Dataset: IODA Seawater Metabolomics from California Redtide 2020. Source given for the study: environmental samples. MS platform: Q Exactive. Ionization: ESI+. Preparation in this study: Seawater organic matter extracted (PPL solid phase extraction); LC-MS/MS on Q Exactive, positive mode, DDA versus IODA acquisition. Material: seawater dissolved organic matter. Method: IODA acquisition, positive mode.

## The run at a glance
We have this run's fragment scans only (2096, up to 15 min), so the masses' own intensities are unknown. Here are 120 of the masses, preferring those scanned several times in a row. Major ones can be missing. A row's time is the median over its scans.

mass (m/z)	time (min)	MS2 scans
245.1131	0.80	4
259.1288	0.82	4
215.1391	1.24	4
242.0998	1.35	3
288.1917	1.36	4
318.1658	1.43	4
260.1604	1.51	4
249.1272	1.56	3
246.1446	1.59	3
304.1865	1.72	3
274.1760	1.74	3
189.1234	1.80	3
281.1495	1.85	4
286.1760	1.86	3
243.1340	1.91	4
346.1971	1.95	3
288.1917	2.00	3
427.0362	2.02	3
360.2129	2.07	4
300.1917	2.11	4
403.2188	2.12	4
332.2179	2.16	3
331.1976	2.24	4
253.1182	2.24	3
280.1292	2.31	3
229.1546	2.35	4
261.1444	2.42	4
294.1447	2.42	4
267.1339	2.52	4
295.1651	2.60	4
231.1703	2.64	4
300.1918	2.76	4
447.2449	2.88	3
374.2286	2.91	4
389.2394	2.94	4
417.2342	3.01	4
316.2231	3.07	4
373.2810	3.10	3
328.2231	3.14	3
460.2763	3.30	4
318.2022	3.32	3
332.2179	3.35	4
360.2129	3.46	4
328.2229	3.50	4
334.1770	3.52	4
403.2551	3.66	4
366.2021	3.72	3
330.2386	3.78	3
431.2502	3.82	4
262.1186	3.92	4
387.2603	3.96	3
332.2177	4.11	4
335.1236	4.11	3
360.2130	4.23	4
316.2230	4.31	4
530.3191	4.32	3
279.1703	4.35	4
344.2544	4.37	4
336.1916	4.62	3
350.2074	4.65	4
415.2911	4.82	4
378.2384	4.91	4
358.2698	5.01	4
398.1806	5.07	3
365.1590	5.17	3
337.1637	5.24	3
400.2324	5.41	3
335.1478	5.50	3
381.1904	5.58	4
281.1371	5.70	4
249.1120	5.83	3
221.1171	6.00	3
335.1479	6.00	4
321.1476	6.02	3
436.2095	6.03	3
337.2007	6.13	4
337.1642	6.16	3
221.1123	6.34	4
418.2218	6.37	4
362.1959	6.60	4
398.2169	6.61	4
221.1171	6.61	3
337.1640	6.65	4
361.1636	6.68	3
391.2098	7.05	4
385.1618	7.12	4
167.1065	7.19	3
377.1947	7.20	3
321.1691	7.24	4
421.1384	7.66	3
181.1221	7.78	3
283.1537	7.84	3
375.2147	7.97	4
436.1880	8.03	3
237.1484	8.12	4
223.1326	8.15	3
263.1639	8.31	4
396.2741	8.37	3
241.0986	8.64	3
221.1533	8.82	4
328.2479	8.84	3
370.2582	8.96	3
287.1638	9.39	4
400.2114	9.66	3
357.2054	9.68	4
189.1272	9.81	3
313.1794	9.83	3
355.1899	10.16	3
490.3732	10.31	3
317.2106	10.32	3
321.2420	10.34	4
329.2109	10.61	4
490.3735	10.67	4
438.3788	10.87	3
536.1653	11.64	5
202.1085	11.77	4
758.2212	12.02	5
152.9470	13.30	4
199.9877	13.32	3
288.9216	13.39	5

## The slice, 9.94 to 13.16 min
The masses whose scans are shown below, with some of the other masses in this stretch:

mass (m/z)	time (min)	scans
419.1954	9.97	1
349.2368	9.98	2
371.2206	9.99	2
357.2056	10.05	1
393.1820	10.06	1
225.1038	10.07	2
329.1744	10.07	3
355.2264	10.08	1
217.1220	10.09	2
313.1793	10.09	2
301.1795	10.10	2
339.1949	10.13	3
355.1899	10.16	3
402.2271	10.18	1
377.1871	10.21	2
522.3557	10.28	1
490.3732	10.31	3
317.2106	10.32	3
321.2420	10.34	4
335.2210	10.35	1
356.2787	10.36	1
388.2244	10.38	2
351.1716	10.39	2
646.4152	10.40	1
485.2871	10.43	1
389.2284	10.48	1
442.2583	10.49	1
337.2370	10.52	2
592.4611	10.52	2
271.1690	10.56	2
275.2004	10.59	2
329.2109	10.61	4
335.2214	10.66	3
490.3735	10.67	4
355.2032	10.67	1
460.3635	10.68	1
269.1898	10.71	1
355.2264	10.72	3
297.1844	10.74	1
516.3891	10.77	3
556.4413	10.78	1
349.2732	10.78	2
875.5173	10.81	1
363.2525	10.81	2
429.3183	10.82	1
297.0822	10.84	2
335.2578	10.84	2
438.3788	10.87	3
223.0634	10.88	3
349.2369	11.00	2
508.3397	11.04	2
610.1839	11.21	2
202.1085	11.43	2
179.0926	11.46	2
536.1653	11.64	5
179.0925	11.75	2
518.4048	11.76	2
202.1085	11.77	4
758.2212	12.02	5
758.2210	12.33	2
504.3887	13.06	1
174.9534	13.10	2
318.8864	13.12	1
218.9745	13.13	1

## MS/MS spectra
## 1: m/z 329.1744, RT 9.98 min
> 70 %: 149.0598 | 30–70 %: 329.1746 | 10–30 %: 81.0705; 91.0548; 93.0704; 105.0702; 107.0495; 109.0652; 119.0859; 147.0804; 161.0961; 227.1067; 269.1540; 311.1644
Ion formula C20H25O4+; adduct and structure open. Estimated probability 1.00.
Peak assignments: 329.1746 precursor | 311.1644 C20H23O3+ (loss of H2O) | 269.1540 C18H21O2+ (loss of C2H4O2) | 227.1067 C15H15O2+ | 161.0961 C11H13O+ | 149.0598 C9H9O2+ | 147.0804 C10H11O+ | 119.0859 C9H11+ | 109.0652 C7H9O+ | 107.0495 C7H7O+ | 105.0702 C8H9+ | 93.0704 C7H9+ | 91.0548 C7H7+ | 81.0705 C6H9+

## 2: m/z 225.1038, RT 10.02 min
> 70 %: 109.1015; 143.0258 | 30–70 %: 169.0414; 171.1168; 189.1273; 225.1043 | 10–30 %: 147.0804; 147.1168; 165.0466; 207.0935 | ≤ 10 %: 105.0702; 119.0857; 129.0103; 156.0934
C13H18ClO+; most likely C13H17ClO as [M+H]+. No structure assigned. Estimated probability 0.79.
Peak assignments: 225.1043 precursor | 207.0935 C13H16Cl+ (loss of H2O) | 189.1273 C13H17O+ (loss of HCl) | 171.1168 C13H15+ | 169.0414 C9H10ClO+ (loss of C4H8) | 165.0466 C10H10Cl+ (loss of C3H8O) | 147.1168 C11H15+ (loss of C2H3ClO) | 147.0804 C10H11O+ (loss of C3H7Cl) | 143.0258 C7H8ClO+ (loss of C6H10) | 129.0103 C6H6ClO+ (loss of C7H12) | 119.0857 C9H11+ | 109.1015 C8H13+ | 105.0702 C8H9+

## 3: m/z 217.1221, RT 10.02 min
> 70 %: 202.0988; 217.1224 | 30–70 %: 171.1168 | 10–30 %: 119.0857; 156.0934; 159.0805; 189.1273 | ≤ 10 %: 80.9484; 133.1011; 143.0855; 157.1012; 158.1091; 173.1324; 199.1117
Ion formula C14H17O2+; adduct and structure open. Estimated probability 0.99.
Peak assignments: 217.1224 precursor | 202.0988 C13H14O2+• | 199.1117 C14H15O+ (loss of H2O) | 189.1273 C13H17O+ (loss of CO) | 173.1324 C13H17+ (loss of CO2) | 171.1168 C13H15+ (loss of CH2O2) | 159.0805 C11H11O+ (loss of C3H6O) | 158.1091 C12H14+• | 157.1012 C12H13+ (loss of C2H4O2) | 156.0934 C12H12+• | 143.0855 C11H11+ (loss of C3H6O2) | 133.1011 C10H13+ (loss of C4H4O2) | 119.0857 C9H11+ (loss of C5H6O2)

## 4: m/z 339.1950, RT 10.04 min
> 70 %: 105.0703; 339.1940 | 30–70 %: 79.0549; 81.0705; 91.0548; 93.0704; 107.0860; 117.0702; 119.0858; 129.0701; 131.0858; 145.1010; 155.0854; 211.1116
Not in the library, but it fragments like Etonogestrel (C#CC1(O)CCC2C3CC=C4CC(=O)CCC4C3C(=C)CC21CC) offset by +13.9793 = +O -H2. (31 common, 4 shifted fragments) Formula C22H26O3, [M+H]+. Likely change: CH2 oxidized to a carbonyl. The formula is firmer than the structure.
Peak assignments: 339.1940 precursor | 211.1116 C15H15O+ | 155.0854 C12H11+ | 145.1010 C11H13+ | 131.0858 C10H11+ | 129.0701 C10H9+ | 119.0858 C9H11+ | 117.0702 C9H9+ | 107.0860 C8H11+ | 105.0703 C8H9+ | 93.0704 C7H9+ | 91.0548 C7H7+ | 81.0705 C6H9+ | 79.0549 C6H7+

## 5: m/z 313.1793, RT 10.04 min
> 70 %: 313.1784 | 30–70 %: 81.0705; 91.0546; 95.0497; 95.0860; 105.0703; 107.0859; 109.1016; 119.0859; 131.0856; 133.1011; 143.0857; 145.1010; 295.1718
Ion formula C20H25O3+; adduct and structure open. Estimated probability 1.00.
Peak assignments: 313.1784 precursor | 145.1010 C11H13+ | 143.0857 C11H11+ | 133.1011 C10H13+ | 131.0856 C10H11+ | 119.0859 C9H11+ | 109.1016 C8H13+ | 107.0859 C8H11+ | 105.0703 C8H9+ | 95.0860 C7H11+ | 95.0497 C6H7O+ | 91.0546 C7H7+ | 81.0705 C6H9+

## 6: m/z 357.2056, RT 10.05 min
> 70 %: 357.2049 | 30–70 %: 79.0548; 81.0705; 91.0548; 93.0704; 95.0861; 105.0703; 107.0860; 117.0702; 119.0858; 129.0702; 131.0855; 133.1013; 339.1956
Ion formula C22H29O4+; adduct and structure open. Estimated probability 1.00.
Peak assignments: 357.2049 precursor | 339.1956 C22H27O3+ (loss of H2O) | 133.1013 C10H13+ | 131.0855 C10H11+ | 129.0702 C10H9+ | 119.0858 C9H11+ | 117.0702 C9H9+ | 107.0860 C8H11+ | 105.0703 C8H9+ | 95.0861 C7H11+ | 93.0704 C7H9+ | 91.0548 C7H7+ | 81.0705 C6H9+ | 79.0548 C6H7+

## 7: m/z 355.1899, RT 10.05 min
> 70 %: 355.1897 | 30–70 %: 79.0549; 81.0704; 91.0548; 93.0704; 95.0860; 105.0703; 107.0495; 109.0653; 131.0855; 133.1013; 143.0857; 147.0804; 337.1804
Best ion formula, uncertain: C20H28NaO4+. Estimated probability 0.65.
Peak assignments: 355.1897 precursor | 147.0804 C10H11O+ | 143.0857 C11H11+ | 133.1013 C10H13+ | 131.0855 C10H11+ | 109.0653 C7H9O+ | 107.0495 C7H7O+ | 105.0703 C8H9+ | 95.0860 C7H11+ | 93.0704 C7H9+ | 91.0548 C7H7+ | 81.0704 C6H9+ | 79.0549 C6H7+

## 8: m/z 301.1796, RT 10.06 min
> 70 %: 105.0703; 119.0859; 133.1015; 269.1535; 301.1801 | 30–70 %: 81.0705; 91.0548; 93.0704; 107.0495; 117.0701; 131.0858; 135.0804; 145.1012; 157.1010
Ion formula C19H25O3+; adduct and structure open. Estimated probability 1.00.
Peak assignments: 301.1801 precursor | 269.1535 C18H21O2+ (loss of CH4O) | 157.1010 C12H13+ | 145.1012 C11H13+ | 135.0804 C9H11O+ | 133.1015 C10H13+ | 131.0858 C10H11+ | 119.0859 C9H11+ | 117.0701 C9H9+ | 107.0495 C7H7O+ | 105.0703 C8H9+ | 93.0704 C7H9+ | 91.0548 C7H7+ | 81.0705 C6H9+

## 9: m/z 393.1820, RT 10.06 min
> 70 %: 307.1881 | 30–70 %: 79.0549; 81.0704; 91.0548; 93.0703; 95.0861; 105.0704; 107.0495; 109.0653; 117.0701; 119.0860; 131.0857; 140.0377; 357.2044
Best ion formula, uncertain: C23H30KO3+. Another ion of the same compound would help confirm this. Estimated probability 0.64.
Peak assignments: 131.0857 C10H11+ | 119.0860 C9H11+ | 117.0701 C9H9+ | 109.0653 C7H9O+ | 107.0495 C7H7O+ | 105.0704 C8H9+ | 95.0861 C7H11+ | 93.0703 C7H9+ | 91.0548 C7H7+ | 81.0704 C6H9+ | 79.0549 C6H7+

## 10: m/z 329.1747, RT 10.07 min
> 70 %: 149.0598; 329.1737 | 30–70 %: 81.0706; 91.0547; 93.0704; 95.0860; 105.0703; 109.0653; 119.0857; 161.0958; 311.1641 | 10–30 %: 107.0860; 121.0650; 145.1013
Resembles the [M+H]+ spectrum of Exemestane (C=C1CC2C(CCC3(C)C(=O)CCC23)C2(C)C=CC(=O)C=C12, m/z 297.1849); the precursor differs by +O2. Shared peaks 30, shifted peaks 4. Ion C20H25O4+, neutral C20H24O4. The scaffold is a hypothesis.
Peak assignments: 329.1737 precursor | 161.0958 C11H13O+ | 149.0598 C9H9O2+ | 145.1013 C11H13+ | 121.0650 C8H9O+ | 119.0857 C9H11+ | 109.0653 C7H9O+ | 107.0860 C8H11+ | 105.0703 C8H9+ | 95.0860 C7H11+ | 93.0704 C7H9+ | 91.0547 C7H7+ | 81.0706 C6H9+

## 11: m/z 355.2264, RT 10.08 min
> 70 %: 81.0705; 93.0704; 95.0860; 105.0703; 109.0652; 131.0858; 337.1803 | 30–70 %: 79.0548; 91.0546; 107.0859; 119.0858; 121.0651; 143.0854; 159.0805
Ion formula C23H31O3+; adduct and structure open. Estimated probability 1.00.
Peak assignments: 159.0805 C11H11O+ | 143.0854 C11H11+ | 131.0858 C10H11+ | 121.0651 C8H9O+ | 119.0858 C9H11+ | 109.0652 C7H9O+ | 107.0859 C8H11+ | 105.0703 C8H9+ | 95.0860 C7H11+ | 93.0704 C7H9+ | 91.0546 C7H7+ | 81.0705 C6H9+ | 79.0548 C6H7+

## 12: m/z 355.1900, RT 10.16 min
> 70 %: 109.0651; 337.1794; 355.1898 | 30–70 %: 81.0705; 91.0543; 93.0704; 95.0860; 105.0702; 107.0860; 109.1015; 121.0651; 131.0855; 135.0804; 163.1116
Level 3: related to the [M+H]+ ion of Canrenoic acid, CC12CCC(=O)C=C1C=CC1C2CCC2(C)C1CCC2(O)CCC(=O)O, with -H4 (-4.0313 Da). 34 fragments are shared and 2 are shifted. That gives C22H26O4 ([M+H]+). The scaffold is a hypothesis.
Peak assignments: 355.1898 precursor | 163.1116 C11H15O+ | 135.0804 C9H11O+ | 131.0855 C10H11+ | 121.0651 C8H9O+ | 109.0651 C7H9O+ | 107.0860 C8H11+ | 105.0702 C8H9+ | 95.0860 C7H11+ | 93.0704 C7H9+ | 91.0543 C7H7+ | 81.0705 C6H9+

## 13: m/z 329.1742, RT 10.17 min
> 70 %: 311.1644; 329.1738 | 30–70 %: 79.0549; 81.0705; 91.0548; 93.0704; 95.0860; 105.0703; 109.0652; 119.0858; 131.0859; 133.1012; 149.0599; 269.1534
Ion formula C20H25O4+; adduct and structure open. Estimated probability 0.99.
Structure candidates for C20H24O4 [M+H]+, most likely first: Crocetin, CC(C=CC=C(C)C(=O)O)=CC=CC=C(C)C=CC=C(C)C(=O)O, p=12% | none of these, p=88%
Peak assignments: 329.1738 precursor | 311.1644 C20H23O3+ (loss of H2O) | 269.1534 C18H21O2+ (loss of C2H4O2) | 149.0599 C9H9O2+ | 133.1012 C10H13+ | 131.0859 C10H11+ | 119.0858 C9H11+ | 109.0652 C7H9O+ | 105.0703 C8H9+ | 95.0860 C7H11+ | 93.0704 C7H9+ | 91.0548 C7H7+ | 81.0705 C6H9+ | 79.0549 C6H7+

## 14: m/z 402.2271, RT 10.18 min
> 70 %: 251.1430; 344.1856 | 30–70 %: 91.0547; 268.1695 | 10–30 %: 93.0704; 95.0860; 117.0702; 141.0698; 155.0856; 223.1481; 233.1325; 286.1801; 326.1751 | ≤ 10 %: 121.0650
Ion formula C23H32NO5+; adduct and structure open. Estimated probability 0.95.
Peak assignments: 344.1856 C20H26NO4+ (loss of C3H6O) | 326.1751 C20H24NO3+ (loss of C3H8O2) | 286.1801 C18H24NO2+ | 268.1695 C18H22NO+ | 251.1430 C18H19O+ | 223.1481 C17H19+ | 155.0856 C12H11+ | 141.0698 C11H9+ | 121.0650 C8H9O+ | 117.0702 C9H9+ | 95.0860 C7H11+ | 93.0704 C7H9+ | 91.0547 C7H7+

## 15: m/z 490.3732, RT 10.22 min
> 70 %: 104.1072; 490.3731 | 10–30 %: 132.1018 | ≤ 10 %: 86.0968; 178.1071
Likely LDGCC 16:0, CCCCCCCCCCCCCCCC(=O)OCC(O)COC(OCC[N+](C)(C)C)C(=O)[O-] or a close isomer (C26H51NO7, [M+H]+). Estimated probability 0.84.
Peak assignments: 490.3731 precursor | 178.1071 C7H16NO4+ | 132.1018 C6H14NO2+ | 104.1072 C5H14NO+ | 86.0968 C5H12N+

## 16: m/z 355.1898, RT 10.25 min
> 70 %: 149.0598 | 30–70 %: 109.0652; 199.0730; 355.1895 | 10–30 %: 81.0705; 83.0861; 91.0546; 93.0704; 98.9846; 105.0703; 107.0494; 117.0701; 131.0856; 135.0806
Best ion formula, uncertain: C22H27O4+. Estimated probability 0.59.
Peak assignments: 355.1895 precursor | 149.0598 C9H9O2+ | 135.0806 C9H11O+ | 131.0856 C10H11+ | 117.0701 C9H9+ | 109.0652 C7H9O+ | 107.0494 C7H7O+ | 105.0703 C8H9+ | 93.0704 C7H9+ | 91.0546 C7H7+ | 83.0861 C6H11+ | 81.0705 C6H9+

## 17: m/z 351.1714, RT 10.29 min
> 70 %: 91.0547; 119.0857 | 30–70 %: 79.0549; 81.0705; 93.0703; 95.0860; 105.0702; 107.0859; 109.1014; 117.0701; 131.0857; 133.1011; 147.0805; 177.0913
Fragments with one fitting formula: 133.1011 C10H13+, 131.0857 C10H11+, 119.0857 C9H11+, 117.0701 C9H9+, 109.1014 C8H13+, 107.0859 C8H11+, 105.0702 C8H9+, 95.0860 C7H11+, 93.0703 C7H9+, 91.0547 C7H7+, 81.0705 C6H9+, 79.0549 C6H7+. Candidate ion formulas, none certain: C19H28O4P+, score 0.46; C21H23N2O3+, score 0.22.

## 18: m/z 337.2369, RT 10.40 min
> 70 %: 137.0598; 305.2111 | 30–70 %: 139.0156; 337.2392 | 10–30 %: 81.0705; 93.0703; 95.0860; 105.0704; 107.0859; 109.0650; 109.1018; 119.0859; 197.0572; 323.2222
C20H33O4+; most likely C20H32O4 as [M+H]+. No structure assigned. Estimated probability 0.86.
Peak assignments: 337.2392 precursor | 323.2222 C19H31O4+ (loss of CH2) | 305.2111 C19H29O3+ (loss of CH4O) | 137.0598 C8H9O2+ | 119.0859 C9H11+ | 109.1018 C8H13+ | 109.0650 C7H9O+ | 107.0859 C8H11+ | 105.0704 C8H9+ | 95.0860 C7H11+ | 93.0703 C7H9+ | 81.0705 C6H9+

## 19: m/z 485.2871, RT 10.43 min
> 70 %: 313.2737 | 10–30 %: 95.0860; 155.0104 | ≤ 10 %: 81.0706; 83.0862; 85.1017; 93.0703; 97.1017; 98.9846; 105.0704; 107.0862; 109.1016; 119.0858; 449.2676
Tentatively the lipid LPG 16:0 (C22H45O9P, [M+H]+). Estimated probability 0.69.
Peak assignments: 449.2676 C22H42O7P+ (loss of 2 H2O) | 313.2737 C19H37O3+ | 155.0104 C3H8O5P+ | 109.1016 C8H13+ | 98.9846 H4O4P+ | 95.0860 C7H11+ | 85.1017 C6H13+ | 81.0706 C6H9+

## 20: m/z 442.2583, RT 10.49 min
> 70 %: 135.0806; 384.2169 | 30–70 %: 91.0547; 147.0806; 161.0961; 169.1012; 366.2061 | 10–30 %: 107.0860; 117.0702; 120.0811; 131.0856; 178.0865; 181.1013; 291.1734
Best ion formula, uncertain: C26H36NO5+. Estimated probability 0.82.
Peak assignments: 384.2169 C23H30NO4+ (loss of C3H6O) | 366.2061 C23H28NO3+ (loss of C3H8O2) | 291.1734 C21H23O+ | 181.1013 C14H13+ | 178.0865 C10H12NO2+ | 169.1012 C13H13+ | 161.0961 C11H13O+ | 147.0806 C10H11O+ | 135.0806 C9H11O+ | 131.0856 C10H11+ | 120.0811 C8H10N+ | 117.0702 C9H9+ | 107.0860 C8H11+ | 91.0547 C7H7+

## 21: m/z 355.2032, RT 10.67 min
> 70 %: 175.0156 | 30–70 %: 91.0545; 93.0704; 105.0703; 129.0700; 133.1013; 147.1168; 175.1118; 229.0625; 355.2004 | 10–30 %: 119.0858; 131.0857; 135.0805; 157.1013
Fragments with one fitting formula: 157.1013 C12H13+, 147.1168 C11H15+, 135.0805 C9H11O+, 133.1013 C10H13+, 131.0857 C10H11+, 129.0700 C10H9+, 119.0858 C9H11+, 105.0703 C8H9+, 93.0704 C7H9+, 91.0545 C7H7+. Candidate ion formulas, none certain: C19H32O4P+, score 0.28. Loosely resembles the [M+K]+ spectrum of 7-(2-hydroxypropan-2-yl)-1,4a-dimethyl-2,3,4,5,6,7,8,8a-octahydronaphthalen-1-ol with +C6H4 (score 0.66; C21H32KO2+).

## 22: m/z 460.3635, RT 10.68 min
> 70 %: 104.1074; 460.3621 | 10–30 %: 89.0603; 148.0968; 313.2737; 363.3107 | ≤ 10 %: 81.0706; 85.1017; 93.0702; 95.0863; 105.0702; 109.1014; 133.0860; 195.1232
Candidate ion formulas, none certain: C25H50NO6+, score 0.83. If C25H50NO6+: fragment formulas: 363.3107 C20H43O5+, 313.2737 C19H37O3+, 195.1232 C8H19O5+, 109.1014 C8H13+, 95.0863 C7H11+, 93.0702 C7H9+, 85.1017 C6H13+, 81.0706 C6H9+.

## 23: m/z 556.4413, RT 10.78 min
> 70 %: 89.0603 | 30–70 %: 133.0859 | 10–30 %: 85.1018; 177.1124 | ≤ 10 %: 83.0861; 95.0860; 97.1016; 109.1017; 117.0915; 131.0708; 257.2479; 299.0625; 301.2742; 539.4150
[M+NH4]+ of C28H58O9; a weak lead is Octaethylene glycol monododecyl ether, CCCCCCCCCCCCOCCOCCOCCOCCOCCOCCOCCOCCO or something close to it. Estimated probability 0.54. Class: Organooxygen compounds.
Peak assignments: 539.4150 C28H59O9+ (loss of NH3) | 301.2742 C18H37O3+ | 257.2479 C16H33O2+ | 177.1124 C8H17O4+ | 133.0859 C6H13O3+ | 131.0708 C6H11O3+ | 117.0915 C6H13O2+ | 109.1017 C8H13+ | 97.1016 C7H13+ | 95.0860 C7H11+ | 89.0603 C4H9O2+ | 85.1018 C6H13+ | 83.0861 C6H11+

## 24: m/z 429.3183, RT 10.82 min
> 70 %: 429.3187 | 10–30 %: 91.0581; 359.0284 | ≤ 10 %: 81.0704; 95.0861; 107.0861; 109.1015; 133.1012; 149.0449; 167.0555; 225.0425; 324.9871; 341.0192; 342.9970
Reads as siloxane background ion. Estimated probability 0.95.

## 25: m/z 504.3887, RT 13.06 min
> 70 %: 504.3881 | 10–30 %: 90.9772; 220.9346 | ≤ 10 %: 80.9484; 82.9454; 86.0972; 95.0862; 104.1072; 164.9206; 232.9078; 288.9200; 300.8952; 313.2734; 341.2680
Fragments with one fitting formula: 104.1072 C5H14NO+, 95.0862 C7H11+, 86.0972 C5H12N+.

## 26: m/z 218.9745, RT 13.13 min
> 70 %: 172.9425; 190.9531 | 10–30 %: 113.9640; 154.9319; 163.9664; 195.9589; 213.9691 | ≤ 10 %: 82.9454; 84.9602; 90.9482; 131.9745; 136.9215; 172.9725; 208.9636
Reads as inorganic or metal-containing ion. Estimated probability 0.80.

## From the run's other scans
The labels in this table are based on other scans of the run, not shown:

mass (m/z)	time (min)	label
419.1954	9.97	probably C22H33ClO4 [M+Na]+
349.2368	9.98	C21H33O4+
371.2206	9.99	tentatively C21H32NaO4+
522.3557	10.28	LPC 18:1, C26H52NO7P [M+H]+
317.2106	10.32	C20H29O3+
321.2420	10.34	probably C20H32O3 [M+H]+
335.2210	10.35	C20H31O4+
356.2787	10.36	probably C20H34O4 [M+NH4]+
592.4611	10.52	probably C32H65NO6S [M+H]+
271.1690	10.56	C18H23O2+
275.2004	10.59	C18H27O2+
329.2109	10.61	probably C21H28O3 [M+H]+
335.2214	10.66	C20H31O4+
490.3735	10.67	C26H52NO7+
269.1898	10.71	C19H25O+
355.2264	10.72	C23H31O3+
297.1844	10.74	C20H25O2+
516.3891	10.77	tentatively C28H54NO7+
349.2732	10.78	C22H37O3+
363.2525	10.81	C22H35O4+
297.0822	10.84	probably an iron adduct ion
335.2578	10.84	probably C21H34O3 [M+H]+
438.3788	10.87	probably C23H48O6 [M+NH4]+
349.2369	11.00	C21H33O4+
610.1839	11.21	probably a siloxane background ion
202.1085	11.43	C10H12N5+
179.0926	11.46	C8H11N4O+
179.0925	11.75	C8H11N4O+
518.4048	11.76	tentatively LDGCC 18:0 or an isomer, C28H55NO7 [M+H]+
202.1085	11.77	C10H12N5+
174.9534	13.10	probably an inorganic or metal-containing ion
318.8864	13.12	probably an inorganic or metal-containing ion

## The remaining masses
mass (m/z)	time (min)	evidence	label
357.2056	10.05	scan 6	C22H29O4+
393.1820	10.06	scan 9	tentatively C23H30KO3+
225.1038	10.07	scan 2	probably C13H17ClO [M+H]+
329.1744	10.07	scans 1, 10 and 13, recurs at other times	probably C20H24O4 [M+H]+ (perhaps background, or a peak's tail)
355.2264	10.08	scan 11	C23H31O3+
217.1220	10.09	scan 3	C14H17O2+
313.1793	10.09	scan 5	C20H25O3+
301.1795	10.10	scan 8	C19H25O3+
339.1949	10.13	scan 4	probably C22H26O3 [M+H]+
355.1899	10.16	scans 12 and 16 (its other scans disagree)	probably C22H26O4 [M+H]+
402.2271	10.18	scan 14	C23H32NO5+
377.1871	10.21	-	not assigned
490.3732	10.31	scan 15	likely LDGCC 16:0 or an isomer, C26H51NO7 [M+H]+
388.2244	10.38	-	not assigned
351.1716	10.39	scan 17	not assigned
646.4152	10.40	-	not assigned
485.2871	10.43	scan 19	tentatively LPG 16:0, C22H45O9P [M+H]+
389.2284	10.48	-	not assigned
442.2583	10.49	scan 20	tentatively C26H36NO5+
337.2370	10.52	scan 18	probably C20H32O4 [M+H]+
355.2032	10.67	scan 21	not assigned
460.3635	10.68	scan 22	not assigned
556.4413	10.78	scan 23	tentatively Octaethylene glycol monododecyl ether or an isomer, C28H58O9 [M+NH4]+, usually a lab contaminant
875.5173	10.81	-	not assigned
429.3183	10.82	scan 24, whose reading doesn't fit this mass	not assigned
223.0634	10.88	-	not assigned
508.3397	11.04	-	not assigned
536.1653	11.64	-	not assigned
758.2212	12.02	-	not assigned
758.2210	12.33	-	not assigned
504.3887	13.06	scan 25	not assigned
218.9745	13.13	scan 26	probably an inorganic or metal-containing ion